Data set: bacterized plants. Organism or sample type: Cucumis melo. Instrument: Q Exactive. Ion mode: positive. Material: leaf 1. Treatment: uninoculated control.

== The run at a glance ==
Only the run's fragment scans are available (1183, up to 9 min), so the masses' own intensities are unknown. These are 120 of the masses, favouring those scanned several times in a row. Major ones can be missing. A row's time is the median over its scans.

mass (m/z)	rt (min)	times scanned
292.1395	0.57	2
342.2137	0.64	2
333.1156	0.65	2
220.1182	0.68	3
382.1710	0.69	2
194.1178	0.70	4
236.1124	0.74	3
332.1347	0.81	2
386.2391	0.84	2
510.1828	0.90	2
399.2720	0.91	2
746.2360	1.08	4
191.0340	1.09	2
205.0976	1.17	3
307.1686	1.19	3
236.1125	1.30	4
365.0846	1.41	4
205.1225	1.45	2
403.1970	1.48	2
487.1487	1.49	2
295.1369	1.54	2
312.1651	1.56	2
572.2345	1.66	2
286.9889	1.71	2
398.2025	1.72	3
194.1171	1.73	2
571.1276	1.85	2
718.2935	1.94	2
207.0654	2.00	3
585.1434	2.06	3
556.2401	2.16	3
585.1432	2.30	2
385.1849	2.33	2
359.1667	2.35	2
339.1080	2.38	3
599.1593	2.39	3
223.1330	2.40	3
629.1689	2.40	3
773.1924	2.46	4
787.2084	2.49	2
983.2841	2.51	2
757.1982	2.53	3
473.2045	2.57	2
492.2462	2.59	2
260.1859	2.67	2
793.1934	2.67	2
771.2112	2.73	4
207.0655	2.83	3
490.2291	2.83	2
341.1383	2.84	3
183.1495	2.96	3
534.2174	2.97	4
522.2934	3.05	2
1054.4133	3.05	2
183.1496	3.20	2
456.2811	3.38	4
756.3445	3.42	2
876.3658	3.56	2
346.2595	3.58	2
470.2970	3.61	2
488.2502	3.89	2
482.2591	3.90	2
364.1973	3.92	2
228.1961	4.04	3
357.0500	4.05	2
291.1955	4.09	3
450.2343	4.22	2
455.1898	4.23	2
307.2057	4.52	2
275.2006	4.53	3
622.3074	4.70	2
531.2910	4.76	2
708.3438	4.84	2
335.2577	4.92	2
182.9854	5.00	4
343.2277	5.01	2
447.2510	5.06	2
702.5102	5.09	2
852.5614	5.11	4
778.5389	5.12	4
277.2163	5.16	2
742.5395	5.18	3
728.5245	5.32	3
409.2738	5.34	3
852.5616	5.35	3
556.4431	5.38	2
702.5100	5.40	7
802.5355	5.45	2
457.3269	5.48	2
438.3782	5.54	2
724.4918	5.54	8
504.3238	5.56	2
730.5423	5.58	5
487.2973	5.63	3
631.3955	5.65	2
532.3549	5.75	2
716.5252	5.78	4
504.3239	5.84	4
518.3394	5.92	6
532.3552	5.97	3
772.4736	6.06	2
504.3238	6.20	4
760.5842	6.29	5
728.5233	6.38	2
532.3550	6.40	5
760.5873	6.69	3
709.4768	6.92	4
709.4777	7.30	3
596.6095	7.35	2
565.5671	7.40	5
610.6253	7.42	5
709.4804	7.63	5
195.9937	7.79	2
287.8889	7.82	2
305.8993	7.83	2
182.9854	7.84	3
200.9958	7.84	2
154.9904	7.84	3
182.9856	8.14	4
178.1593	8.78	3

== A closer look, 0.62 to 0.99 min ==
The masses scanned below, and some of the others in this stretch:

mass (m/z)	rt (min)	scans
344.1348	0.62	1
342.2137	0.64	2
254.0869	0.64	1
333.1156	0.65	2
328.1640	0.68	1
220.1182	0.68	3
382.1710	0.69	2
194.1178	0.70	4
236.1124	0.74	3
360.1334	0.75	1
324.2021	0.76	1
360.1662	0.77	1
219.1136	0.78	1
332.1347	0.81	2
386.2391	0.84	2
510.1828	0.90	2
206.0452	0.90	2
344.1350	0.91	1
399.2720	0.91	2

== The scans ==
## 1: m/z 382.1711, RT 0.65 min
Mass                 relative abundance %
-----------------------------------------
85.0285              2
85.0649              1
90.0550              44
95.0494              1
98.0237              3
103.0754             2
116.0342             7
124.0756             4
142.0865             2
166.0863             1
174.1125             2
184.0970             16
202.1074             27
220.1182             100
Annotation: Ion formula C15H28NO10+; adduct and structure open. Class: Fatty Acyls.
Peak assignments:
- 220.1182 = C9H18NO5+ loss of C6H10O5
- 202.1074 = C9H16NO4+ loss of C6H12O6
- 184.0970 = C9H14NO3+ loss of C6H14O7
- 116.0342 = C4H6NO3+
- 90.0550 = C3H8NO2+

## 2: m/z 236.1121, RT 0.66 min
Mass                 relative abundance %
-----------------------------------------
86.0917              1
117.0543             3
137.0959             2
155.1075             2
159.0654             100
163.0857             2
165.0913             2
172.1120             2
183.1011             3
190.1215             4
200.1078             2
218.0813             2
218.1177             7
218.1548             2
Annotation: [M+NH4]+ of C9H14O6, probably triacetin, CC(=O)OCC(COC(C)=O)OC(C)=O.
Structure candidates for C9H14O6 [M+NH4]+, most likely first:
- triacetin, CC(=O)OCC(COC(C)=O)OC(C)=O, p=81%
- 1,1-diacetyloxypropan-2-yl acetate, CC(=O)OC(C)C(OC(C)=O)OC(C)=O, p=4%
- none of these, p=15%
Peak assignments:
- 159.0654 = C7H11O4+ loss of C2H7NO2

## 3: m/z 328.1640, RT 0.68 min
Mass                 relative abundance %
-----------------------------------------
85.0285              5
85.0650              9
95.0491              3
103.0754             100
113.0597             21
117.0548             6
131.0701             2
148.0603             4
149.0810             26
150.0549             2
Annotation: By mass alone: 117.0548 C5H9O3+, 113.0597 C6H9O2+, 103.0754 C5H11O2+, 85.0650 C5H9O+.

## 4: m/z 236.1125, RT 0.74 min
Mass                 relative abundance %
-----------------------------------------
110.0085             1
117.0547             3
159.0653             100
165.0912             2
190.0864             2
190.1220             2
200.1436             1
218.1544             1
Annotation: [M+NH4]+ of C9H14O6, probably triacetin, CC(=O)OCC(COC(C)=O)OC(C)=O.
Structure candidates for C9H14O6 [M+NH4]+, most likely first:
- triacetin, CC(=O)OCC(COC(C)=O)OC(C)=O, p=81%
- 1,1-diacetyloxypropan-2-yl acetate, CC(=O)OC(C)C(OC(C)=O)OC(C)=O, p=4%
- none of these, p=15%
Peak assignments:
- 159.0653 = C7H11O4+ loss of C2H7NO2

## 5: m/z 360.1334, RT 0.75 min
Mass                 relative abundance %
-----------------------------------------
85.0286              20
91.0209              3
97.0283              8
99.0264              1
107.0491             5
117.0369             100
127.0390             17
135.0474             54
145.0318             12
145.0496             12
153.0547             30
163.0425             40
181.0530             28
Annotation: Tentative formulas, best first: C12H26NO9S+, score 0.71. If C12H26NO9S+: assigned ions: 181.0530 C6H13O4S+, 163.0425 C6H11O3S+, 153.0547 C8H9O3+, 145.0496 C6H9O4+, 145.0318 C6H9O2S+, 135.0474 C5H11O2S+, 127.0390 C6H7O3+, 117.0369 C5H9OS+, 107.0491 C7H7O+, 97.0283 C5H5O2+, 85.0286 C4H5O2+.

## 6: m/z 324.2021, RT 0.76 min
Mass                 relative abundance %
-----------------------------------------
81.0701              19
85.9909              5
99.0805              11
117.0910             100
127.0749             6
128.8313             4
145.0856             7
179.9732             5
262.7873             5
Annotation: Ion C14H30NO7+, likely [M+NH4]+ of C14H26O7; structure open.
Peak assignments:
- 145.0856 = C7H13O3+ loss of C7H17NO4
- 127.0749 = C7H11O2+
- 117.0910 = C6H13O2+
- 99.0805 = C6H11O+
- 81.0701 = C6H9+

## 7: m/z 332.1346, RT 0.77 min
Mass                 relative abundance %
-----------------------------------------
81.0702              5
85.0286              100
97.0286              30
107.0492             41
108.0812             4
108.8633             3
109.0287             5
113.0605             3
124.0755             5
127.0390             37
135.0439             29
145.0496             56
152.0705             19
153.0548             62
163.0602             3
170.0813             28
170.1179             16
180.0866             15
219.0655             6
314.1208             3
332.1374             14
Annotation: Ion formula C14H22NO8+; adduct and structure open. Class: Organooxygen compounds.
Peak assignments:
- 332.1374 = precursor
- 219.0655 = C12H11O4+
- 180.0866 = C6H14NO5+ loss of C8H8O3
- 170.1179 = C9H16NO2+ loss of C5H6O6
- 170.0813 = C8H12NO3+ loss of C6H10O5
- 153.0548 = C8H9O3+ loss of C6H13NO5
- 152.0705 = C8H10NO2+ loss of C6H12O6
- 145.0496 = C6H9O4+ loss of C8H13NO4
- 135.0439 = C8H7O2+ loss of C6H15NO6
- 127.0390 = C6H7O3+
- 109.0287 = C6H5O2+
- 107.0492 = C7H7O+
- 97.0286 = C5H5O2+
- 85.0286 = C4H5O2+
- 81.0702 = C6H9+

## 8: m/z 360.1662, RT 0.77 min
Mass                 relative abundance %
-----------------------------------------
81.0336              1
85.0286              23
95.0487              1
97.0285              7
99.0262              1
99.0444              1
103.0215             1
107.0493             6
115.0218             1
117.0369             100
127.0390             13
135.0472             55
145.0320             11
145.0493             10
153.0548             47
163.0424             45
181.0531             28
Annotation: Best ion formula, uncertain: C16H26NO8+. This spectrum alone may not be enough to confirm it. Some main peaks are unassigned, so the spectrum may be mixed.

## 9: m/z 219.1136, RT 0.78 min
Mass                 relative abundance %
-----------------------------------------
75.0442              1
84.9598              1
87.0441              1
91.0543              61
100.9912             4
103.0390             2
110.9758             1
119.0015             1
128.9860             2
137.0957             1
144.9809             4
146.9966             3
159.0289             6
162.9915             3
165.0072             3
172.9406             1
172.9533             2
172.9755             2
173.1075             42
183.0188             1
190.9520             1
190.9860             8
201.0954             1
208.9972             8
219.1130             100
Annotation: Tentative formulas, best first: C12H15N2O2+, score 0.62. The first would be C12H14N2O2 as [M+H]+. If C12H15N2O2+: peaks explained: 173.1075 C11H13N2+, 91.0543 C7H7+. Precursor loses CH2O2 to 173.1075.

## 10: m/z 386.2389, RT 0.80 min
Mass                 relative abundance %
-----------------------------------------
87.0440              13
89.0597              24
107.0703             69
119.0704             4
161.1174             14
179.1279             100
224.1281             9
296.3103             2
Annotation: Tentative formulas, best first: C16H36NO9+, score 0.72. The first would be C16H32O9 as [M+NH4]+. If C16H36NO9+: fragment formulas: 179.1279 C8H19O4+, 161.1174 C8H17O3+, 107.0703 C4H11O3+, 89.0597 C4H9O2+, 87.0440 C4H7O2+.

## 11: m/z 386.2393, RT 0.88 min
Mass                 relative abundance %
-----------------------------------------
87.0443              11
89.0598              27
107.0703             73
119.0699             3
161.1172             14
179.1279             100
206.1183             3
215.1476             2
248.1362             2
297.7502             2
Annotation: Tentative formulas, best first: C16H36NO9+, score 0.75. The first would be C16H32O9 as [M+NH4]+. If C16H36NO9+: peaks explained: 179.1279 C8H19O4+, 161.1172 C8H17O3+, 107.0703 C4H11O3+, 89.0598 C4H9O2+, 87.0443 C4H7O2+.

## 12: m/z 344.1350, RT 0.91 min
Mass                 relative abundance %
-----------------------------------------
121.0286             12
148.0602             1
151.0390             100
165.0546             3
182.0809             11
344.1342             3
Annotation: Best ion formula, uncertain: C15H22NO8+. This spectrum alone may not be enough to confirm it.
Peak assignments:
- 344.1342 = precursor
- 182.0809 = C9H12NO3+ loss of C6H10O5
- 151.0390 = C8H7O3+ loss of C7H15NO5
- 121.0286 = C7H5O2+

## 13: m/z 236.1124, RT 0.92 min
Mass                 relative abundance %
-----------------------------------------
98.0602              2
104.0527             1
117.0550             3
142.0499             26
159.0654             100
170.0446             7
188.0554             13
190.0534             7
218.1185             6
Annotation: Ion formula C9H18NO6+; adduct and structure open. Class: Glycerolipids.
Peak assignments:
- 188.0554 = C7H10NO5+
- 170.0446 = C7H8NO4+
- 159.0654 = C7H11O4+ loss of C2H7NO2

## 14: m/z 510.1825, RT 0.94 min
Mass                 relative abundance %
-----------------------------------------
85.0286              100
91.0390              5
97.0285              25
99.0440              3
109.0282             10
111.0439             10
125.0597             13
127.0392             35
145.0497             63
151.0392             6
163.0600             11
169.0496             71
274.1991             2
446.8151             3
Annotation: Level 3: related to the [M+NH4]+ ion of Orcinol gentiobioside, Cc1cc(O)cc(OC2OC(COC3OC(CO)C(O)C(O)C3O)C(O)C(O)C2O)c1, with +CO2 (+43.9898 Da). Likely C20H28O14, observed as [M+NH4]+. The link is tentative.
Peak assignments:
- 169.0496 = C8H9O4+
- 163.0600 = C6H11O5+
- 151.0392 = C8H7O3+
- 145.0497 = C6H9O4+
- 127.0392 = C6H7O3+
- 125.0597 = C7H9O2+
- 109.0282 = C6H5O2+
- 97.0285 = C5H5O2+
- 85.0286 = C4H5O2+

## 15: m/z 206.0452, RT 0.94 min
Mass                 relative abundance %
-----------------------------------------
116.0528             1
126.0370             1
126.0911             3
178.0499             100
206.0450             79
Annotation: Ion C10H8NO4+, likely [M+H]+ of C10H7NO4; structure open.
Structure candidates for C10H7NO4 [M+H]+, most likely first:
- xanthurenic acid, O=C(O)c1cc(O)c2cccc(O)c2n1, p=41%
- none of these, p=59%
Peak assignments:
- 206.0450 = precursor
- 178.0499 = C9H8NO3+ loss of CO

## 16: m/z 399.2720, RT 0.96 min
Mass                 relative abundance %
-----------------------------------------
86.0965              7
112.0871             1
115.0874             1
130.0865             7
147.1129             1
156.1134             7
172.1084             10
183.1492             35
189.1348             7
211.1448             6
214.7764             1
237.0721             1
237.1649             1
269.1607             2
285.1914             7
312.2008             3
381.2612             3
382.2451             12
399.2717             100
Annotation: Ion C18H35N6O4+, likely [M+H]+ of C18H34N6O4; structure open.
Peak assignments:
- 399.2717 = precursor
- 382.2451 = C18H32N5O4+ loss of NH3
- 381.2612 = C18H33N6O3+ loss of H2O
- 285.1914 = C13H25N4O3+ loss of C5H10N2O
- 269.1607 = C12H21N4O3+ loss of C6H14N2O
- 211.1448 = C11H19N2O2+ loss of C7H16N4O2
- 189.1348 = C7H17N4O2+
- 183.1492 = C10H19N2O+
- 172.1084 = C7H14N3O2+
- 156.1134 = C7H14N3O+
- 130.0865 = C6H12NO2+
- 86.0965 = C5H12N+

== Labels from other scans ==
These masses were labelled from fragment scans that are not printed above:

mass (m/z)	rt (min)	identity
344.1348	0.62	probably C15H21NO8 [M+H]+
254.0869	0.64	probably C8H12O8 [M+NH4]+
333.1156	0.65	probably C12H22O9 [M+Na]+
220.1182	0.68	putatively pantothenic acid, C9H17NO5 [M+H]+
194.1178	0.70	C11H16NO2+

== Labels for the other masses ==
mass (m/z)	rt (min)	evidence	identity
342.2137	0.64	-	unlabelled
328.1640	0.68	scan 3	unlabelled
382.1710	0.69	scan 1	C15H28NO10+
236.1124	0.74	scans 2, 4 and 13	likely triacetin, C9H14O6 [M+NH4]+
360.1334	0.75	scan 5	unlabelled
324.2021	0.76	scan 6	probably C14H26O7 [M+NH4]+
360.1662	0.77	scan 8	tentatively C16H26NO8+ (the spectrum may be mixed)
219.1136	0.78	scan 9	unlabelled
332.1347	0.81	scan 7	C14H22NO8+
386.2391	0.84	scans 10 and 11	unlabelled
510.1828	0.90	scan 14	probably C20H28O14 [M+NH4]+
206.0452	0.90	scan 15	probably C10H7NO4 [M+H]+
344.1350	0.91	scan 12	tentatively C15H22NO8+
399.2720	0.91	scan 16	probably C18H34N6O4 [M+H]+